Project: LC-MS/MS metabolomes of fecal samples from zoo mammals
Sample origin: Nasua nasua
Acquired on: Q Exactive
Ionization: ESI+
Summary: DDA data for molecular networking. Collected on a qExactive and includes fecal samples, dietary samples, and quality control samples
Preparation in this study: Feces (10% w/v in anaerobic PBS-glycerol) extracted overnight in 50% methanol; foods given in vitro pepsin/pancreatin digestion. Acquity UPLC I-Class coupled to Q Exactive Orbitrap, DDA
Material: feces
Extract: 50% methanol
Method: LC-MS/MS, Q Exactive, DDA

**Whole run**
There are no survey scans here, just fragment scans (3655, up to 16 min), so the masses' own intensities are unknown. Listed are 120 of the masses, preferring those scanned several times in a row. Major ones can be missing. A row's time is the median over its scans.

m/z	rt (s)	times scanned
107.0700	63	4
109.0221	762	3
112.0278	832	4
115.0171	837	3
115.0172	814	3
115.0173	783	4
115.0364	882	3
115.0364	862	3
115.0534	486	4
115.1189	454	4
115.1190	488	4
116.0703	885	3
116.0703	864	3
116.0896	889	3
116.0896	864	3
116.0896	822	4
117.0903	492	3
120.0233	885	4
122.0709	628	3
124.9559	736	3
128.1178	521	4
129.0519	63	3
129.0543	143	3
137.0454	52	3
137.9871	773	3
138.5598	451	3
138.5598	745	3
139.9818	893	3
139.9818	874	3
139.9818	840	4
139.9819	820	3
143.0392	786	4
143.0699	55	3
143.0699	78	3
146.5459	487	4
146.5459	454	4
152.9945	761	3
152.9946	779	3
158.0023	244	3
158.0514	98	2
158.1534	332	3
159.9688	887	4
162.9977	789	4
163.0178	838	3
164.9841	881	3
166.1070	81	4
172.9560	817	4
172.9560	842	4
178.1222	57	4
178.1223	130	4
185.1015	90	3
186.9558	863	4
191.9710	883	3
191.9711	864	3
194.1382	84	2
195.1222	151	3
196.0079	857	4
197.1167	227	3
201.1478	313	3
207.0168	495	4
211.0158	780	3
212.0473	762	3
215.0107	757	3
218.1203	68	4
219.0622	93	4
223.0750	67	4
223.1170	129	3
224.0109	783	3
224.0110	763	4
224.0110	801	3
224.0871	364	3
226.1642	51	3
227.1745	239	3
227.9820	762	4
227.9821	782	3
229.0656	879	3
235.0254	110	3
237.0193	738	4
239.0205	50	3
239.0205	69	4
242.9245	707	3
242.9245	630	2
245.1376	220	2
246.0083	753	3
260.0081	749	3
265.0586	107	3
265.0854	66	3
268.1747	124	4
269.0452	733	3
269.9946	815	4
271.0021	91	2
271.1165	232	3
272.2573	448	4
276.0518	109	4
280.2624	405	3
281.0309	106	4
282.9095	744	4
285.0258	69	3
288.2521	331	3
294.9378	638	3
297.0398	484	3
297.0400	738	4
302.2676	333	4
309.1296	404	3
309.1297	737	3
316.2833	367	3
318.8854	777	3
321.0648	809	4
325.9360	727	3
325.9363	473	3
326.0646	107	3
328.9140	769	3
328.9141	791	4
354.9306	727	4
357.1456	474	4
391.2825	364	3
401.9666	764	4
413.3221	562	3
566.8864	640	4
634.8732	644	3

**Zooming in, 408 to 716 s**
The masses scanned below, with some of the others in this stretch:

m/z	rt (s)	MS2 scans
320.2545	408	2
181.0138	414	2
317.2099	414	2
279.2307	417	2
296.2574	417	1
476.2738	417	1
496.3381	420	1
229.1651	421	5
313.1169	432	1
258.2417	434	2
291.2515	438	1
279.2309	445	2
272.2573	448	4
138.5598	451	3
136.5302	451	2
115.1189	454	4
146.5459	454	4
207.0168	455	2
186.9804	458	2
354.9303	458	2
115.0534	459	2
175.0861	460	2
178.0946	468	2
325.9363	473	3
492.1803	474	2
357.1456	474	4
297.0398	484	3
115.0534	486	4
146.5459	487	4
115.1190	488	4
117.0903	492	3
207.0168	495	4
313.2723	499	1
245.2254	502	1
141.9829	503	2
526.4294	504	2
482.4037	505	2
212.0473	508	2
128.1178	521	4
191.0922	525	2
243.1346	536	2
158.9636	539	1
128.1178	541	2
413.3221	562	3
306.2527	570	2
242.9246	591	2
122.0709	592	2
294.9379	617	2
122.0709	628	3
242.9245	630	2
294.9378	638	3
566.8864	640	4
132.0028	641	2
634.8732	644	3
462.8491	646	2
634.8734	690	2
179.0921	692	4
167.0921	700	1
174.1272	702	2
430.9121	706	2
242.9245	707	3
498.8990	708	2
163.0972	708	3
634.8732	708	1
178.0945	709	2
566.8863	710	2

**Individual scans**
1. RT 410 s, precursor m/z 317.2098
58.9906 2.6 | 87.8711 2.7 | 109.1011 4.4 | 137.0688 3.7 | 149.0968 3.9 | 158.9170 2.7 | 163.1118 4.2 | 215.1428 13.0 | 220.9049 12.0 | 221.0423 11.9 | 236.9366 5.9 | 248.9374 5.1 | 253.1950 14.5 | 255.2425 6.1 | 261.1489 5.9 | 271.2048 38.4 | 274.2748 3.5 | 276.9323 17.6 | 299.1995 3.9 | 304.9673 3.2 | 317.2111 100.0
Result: The ion is C20H29O3+.
Peaks:
109.1011 C8H13+
149.0968 C10H13O+
163.1118 C11H15O+
215.1428 C15H19O+
253.1950 C19H25+
261.1489 C16H21O3+
271.2048 C19H27O+
299.1995 C20H27O2+
317.2111 C20H29O3+ (precursor)

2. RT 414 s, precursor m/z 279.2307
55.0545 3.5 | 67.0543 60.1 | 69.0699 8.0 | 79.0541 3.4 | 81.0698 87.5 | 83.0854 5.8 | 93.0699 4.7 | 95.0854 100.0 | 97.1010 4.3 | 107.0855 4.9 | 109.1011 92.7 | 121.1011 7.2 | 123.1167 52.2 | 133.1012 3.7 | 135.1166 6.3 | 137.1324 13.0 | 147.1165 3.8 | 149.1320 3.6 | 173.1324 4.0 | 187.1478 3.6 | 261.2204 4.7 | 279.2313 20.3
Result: The ion is C18H31O2+.
Peaks:
67.0543 C5H7+
69.0699 C5H9+
81.0698 C6H9+
83.0854 C6H11+
93.0699 C7H9+
95.0854 C7H11+
97.1010 C7H13+
107.0855 C8H11+
109.1011 C8H13+
121.1011 C9H13+
123.1167 C9H15+
135.1166 C10H15+
137.1324 C10H17+
261.2204 C18H29O+
279.2313 C18H31O2+ (precursor)

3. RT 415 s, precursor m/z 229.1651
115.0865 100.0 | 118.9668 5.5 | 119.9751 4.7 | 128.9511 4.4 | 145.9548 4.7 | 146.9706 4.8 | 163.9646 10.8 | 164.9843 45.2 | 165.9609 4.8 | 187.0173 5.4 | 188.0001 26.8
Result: The ion is C10H21N4O2+.
Peaks:
115.0865 C5H11N2O+

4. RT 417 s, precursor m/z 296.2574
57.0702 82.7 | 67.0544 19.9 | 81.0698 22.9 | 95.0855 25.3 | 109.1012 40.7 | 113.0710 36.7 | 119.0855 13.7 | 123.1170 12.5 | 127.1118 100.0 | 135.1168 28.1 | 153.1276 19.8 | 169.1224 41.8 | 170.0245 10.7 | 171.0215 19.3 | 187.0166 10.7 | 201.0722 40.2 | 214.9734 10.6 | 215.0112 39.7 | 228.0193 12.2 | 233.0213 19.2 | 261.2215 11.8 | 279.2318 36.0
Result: The ion is C18H34NO2+.
Peaks:
57.0702 C4H9+
67.0544 C5H7+
81.0698 C6H9+
95.0855 C7H11+
109.1012 C8H13+
119.0855 C9H11+
123.1170 C9H15+
127.1118 C8H15O+
135.1168 C10H15+
153.1276 C10H17O+
169.1224 C10H17O2+
261.2215 C18H29O+
279.2318 C18H31O2+

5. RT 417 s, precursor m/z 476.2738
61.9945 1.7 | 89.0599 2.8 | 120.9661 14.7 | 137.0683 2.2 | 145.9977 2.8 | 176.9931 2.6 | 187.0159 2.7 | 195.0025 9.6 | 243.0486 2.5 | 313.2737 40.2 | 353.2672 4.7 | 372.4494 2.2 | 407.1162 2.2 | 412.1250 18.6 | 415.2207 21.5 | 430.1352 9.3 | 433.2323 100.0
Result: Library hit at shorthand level: LPE 16:0 | C21H44NO7P | [M+Na]+. (lysophosphatidylethanolamine).
Peaks:
145.9977 C2H6NNaO3P+
176.9931 C3H7NaO5P+
195.0025 C3H9NaO6P+
313.2737 C19H37O3+
353.2672 C19H38NaO4+
415.2207 C19H37NaO6P+
433.2323 C19H39NaO7P+

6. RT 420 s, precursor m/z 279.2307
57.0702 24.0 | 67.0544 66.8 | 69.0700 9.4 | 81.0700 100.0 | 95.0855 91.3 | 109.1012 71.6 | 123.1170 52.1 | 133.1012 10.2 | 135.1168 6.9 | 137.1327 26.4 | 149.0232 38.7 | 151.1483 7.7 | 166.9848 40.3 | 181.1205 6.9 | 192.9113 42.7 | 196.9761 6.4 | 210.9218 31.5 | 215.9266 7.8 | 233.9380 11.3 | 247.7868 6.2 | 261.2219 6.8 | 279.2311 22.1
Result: The ion is C18H31O2+. Likely class: Fatty Acyls.
Peaks:
57.0702 C4H9+
67.0544 C5H7+
69.0700 C5H9+
81.0700 C6H9+
95.0855 C7H11+
109.1012 C8H13+
123.1170 C9H15+
133.1012 C10H13+
135.1168 C10H15+
137.1327 C10H17+
151.1483 C11H19+
261.2219 C18H29O+
279.2311 C18H31O2+ (precursor)

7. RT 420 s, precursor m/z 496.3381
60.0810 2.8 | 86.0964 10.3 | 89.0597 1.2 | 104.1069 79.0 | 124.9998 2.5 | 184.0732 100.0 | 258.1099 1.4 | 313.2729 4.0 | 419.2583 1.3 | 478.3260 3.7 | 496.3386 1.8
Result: Level 3: LPC 16:0 | C24H50NO7P | [M+H]+.
Peaks:
86.0964 C5H12N+
104.1069 C5H14NO+
184.0732 C5H15NO4P+
496.3386 C24H51NO7P+ (precursor)

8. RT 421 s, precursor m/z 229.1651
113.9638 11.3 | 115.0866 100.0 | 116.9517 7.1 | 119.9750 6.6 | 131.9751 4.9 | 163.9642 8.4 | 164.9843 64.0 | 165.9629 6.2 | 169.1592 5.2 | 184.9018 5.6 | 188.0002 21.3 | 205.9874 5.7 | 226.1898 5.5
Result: The ion is C10H21N4O2+.
Peaks:
115.0866 C5H11N2O+

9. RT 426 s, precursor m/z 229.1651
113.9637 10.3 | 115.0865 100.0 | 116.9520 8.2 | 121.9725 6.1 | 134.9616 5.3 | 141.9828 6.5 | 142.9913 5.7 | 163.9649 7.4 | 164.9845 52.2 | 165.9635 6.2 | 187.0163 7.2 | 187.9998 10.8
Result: The ion is C10H21N4O2+.
Peaks:
115.0865 C5H11N2O+

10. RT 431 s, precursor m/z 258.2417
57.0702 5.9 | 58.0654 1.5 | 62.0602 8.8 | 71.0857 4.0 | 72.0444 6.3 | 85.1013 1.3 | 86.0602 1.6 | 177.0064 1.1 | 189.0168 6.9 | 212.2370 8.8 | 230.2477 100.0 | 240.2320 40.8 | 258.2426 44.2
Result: Likely formula C15H31NO2 ([M+H]+, ion C15H32NO2+).
Possible structures for C15H31NO2 [M+H]+ (probability):
CCCCCCCCCCCCN(C=O)CCO (in silico), p=20%
something else, p=80%
Peaks:
57.0702 C4H9+
62.0602 C2H8NO+
71.0857 C5H11+
72.0444 C3H6NO+
212.2370 C14H30N+
230.2477 C14H32NO+
240.2320 C15H30NO+
258.2426 C15H32NO2+ (precursor)

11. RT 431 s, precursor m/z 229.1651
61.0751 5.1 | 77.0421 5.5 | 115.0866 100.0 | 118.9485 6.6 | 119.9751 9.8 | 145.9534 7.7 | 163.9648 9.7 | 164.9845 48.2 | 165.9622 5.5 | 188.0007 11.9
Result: The ion is C10H21N4O2+.
Peaks:
61.0751 C2H9N2+
115.0866 C5H11N2O+

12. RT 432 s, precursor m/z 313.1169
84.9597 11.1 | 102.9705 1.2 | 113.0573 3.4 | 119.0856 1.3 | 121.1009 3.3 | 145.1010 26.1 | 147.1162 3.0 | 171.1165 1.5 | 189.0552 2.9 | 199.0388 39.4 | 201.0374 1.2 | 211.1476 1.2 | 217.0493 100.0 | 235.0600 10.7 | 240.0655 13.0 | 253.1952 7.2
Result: C17H17N2O4+ fits the precursor's mass; [M+H]+ of C17H16N2O4. Structure not assigned.
Peaks:
145.1010 C11H13+
199.0388 C12H7O3+
217.0493 C12H9O4+
240.0655 C14H10NO3+

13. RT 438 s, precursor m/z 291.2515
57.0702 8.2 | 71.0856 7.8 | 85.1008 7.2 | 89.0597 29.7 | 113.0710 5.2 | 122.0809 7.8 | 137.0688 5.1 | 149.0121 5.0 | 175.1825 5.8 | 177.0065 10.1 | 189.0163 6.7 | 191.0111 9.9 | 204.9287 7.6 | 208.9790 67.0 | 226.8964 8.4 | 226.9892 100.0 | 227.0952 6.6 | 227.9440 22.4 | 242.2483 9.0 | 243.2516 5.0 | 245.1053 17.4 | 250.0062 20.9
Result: Best ion formula, uncertain: C16H35O4+. The call may need more than this one scan. Some main peaks are unassigned, so the spectrum may be mixed.

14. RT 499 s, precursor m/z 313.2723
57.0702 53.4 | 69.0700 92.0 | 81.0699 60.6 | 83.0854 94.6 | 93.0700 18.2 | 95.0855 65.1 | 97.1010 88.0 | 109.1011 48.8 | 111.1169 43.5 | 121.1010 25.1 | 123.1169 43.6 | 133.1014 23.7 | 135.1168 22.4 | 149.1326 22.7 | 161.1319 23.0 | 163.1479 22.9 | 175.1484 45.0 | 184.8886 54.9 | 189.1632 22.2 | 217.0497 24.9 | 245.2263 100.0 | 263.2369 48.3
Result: Likely the lipid FA 18:1;O methyl ester (C19H36O3, [M+H]+).
Peaks:
57.0702 C4H9+
69.0700 C5H9+
81.0699 C6H9+
83.0854 C6H11+
93.0700 C7H9+
95.0855 C7H11+
97.1010 C7H13+
109.1011 C8H13+
111.1169 C8H15+
121.1010 C9H13+
123.1169 C9H15+
133.1014 C10H13+
135.1168 C10H15+
149.1326 C11H17+
161.1319 C12H17+
163.1479 C12H19+
245.2263 C18H29+
263.2369 C18H31O+

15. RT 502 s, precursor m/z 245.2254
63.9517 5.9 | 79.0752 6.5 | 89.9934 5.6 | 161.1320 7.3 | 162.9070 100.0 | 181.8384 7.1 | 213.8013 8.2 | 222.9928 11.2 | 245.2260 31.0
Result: The ion is C18H29+. A better scan would help confirm this.

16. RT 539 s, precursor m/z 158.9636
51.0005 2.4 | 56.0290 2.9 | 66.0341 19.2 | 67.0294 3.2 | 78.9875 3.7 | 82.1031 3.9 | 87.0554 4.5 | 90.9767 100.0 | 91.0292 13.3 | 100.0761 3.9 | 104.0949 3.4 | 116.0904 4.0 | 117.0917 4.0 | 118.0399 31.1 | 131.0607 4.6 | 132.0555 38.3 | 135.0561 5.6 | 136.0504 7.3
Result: No annotation.

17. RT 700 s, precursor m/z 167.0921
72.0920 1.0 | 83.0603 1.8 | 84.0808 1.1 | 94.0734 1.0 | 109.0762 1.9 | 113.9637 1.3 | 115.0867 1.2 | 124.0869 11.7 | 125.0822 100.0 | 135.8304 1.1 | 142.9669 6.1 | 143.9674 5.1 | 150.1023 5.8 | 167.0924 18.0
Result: Likely formula C7H10N4O ([M+H]+, ion C7H11N4O+).
Peaks:
124.0869 C6H10N3+
125.0822 C5H9N4+
167.0924 C7H11N4O+ (precursor)

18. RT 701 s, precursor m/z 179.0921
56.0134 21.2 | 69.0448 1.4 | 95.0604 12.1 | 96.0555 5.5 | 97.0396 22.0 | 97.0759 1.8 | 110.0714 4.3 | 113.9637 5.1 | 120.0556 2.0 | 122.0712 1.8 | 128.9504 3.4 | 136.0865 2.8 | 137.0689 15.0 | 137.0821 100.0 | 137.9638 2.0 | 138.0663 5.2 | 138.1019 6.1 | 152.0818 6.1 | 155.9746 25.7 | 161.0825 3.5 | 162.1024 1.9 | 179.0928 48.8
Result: Best ion formula, uncertain: C8H11N4O+.
Peaks:
56.0134 C2H2NO+
95.0604 C5H7N2+
96.0555 C4H6N3+
97.0396 C4H5N2O+
110.0714 C5H8N3+
137.0821 C6H9N4+
138.0663 C6H8N3O+
152.0818 C7H10N3O+
179.0928 C8H11N4O+ (precursor)

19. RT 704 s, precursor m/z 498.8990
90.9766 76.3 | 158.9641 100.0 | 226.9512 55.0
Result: Likely salt cluster ion.

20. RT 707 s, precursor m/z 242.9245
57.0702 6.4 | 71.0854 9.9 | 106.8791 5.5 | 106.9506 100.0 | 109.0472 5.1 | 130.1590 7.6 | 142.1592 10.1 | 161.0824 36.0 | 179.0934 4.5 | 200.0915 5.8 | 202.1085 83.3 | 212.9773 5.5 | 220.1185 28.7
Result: Likely salt cluster ion: C3HO4F3Na2K+. A better scan would help confirm this.

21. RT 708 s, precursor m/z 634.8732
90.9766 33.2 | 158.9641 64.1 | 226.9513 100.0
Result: Likely salt cluster ion.

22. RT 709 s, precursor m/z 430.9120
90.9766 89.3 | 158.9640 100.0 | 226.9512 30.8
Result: Likely salt cluster ion.

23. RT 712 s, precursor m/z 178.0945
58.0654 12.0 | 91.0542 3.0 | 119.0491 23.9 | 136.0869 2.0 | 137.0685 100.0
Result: Best ion formula, uncertain: C7H13N3NaO+. A better scan would help confirm this.
Peaks:
58.0654 C3H8N+
137.0685 C5H10N2NaO+

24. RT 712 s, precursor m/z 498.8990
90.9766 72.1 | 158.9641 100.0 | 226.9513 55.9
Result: Likely salt cluster ion.

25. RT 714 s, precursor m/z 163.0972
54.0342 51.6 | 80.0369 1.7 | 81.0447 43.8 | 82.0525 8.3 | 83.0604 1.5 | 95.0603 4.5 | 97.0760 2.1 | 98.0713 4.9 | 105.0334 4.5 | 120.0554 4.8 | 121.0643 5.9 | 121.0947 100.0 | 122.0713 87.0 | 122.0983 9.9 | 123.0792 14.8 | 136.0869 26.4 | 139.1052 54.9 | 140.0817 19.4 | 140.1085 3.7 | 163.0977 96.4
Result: The ion is C8H11N4+.
Peaks:
54.0342 C3H4N+
81.0447 C4H5N2+
95.0603 C5H7N2+
98.0713 C4H8N3+
120.0554 C6H6N3+
122.0713 C6H8N3+
123.0792 C6H9N3+•
136.0869 C7H10N3+
163.0977 C8H11N4+ (precursor)

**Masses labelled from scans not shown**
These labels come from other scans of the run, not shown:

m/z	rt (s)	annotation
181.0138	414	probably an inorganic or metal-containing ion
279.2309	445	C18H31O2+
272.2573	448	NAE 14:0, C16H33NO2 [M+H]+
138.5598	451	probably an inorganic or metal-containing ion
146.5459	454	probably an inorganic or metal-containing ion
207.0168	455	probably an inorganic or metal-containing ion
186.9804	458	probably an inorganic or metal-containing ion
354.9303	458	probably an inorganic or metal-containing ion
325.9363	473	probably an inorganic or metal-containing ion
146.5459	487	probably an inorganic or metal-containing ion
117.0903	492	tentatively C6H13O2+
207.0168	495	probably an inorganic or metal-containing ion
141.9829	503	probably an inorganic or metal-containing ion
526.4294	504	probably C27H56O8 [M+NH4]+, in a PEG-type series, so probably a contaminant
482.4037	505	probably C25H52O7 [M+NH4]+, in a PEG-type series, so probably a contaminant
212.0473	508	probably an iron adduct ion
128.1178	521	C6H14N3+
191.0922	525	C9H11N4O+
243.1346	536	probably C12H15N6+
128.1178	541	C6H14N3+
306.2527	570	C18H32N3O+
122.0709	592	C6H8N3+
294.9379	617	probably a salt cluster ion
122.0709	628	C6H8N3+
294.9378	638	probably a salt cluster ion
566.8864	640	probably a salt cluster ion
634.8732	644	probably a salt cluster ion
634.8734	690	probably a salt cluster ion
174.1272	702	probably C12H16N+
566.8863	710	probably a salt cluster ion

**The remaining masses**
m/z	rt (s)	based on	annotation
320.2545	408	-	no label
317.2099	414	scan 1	C20H29O3+
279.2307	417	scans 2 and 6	C18H31O2+
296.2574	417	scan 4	C18H34NO2+
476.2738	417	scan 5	putatively LPE 16:0, C21H44NO7P [M+Na]+
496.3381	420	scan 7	LPC 16:0, C24H50NO7P [M+H]+
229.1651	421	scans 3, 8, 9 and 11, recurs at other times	C10H21N4O2+ (perhaps background, or a peak's tail)
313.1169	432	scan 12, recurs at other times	probably C17H16N2O4 [M+H]+ (perhaps background, or a peak's tail)
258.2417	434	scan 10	probably C15H31NO2 [M+H]+
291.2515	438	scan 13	tentatively C16H35O4+ (the spectrum may be mixed)
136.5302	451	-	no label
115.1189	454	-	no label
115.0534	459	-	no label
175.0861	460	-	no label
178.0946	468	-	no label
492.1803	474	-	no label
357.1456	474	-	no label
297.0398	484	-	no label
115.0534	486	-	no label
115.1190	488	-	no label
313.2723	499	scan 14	likely FA 18:1;O methyl ester, C19H36O3 [M+H]+
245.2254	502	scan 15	probably C18H29+
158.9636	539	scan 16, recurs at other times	no label (perhaps background, or a peak's tail)
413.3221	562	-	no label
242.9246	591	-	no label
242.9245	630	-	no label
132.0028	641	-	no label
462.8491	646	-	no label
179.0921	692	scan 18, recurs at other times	tentatively C8H11N4O+ (perhaps background, or a peak's tail)
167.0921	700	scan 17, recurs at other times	probably C7H10N4O [M+H]+ (perhaps background, or a peak's tail)
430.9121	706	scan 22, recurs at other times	probably a salt cluster ion (perhaps background, or a peak's tail)
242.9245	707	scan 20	probably a salt cluster ion
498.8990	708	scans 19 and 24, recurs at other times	probably a salt cluster ion (perhaps background, or a peak's tail)
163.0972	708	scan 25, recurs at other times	C8H11N4+ (perhaps background, or a peak's tail)
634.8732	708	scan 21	probably a salt cluster ion
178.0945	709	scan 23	tentatively C7H13N3NaO+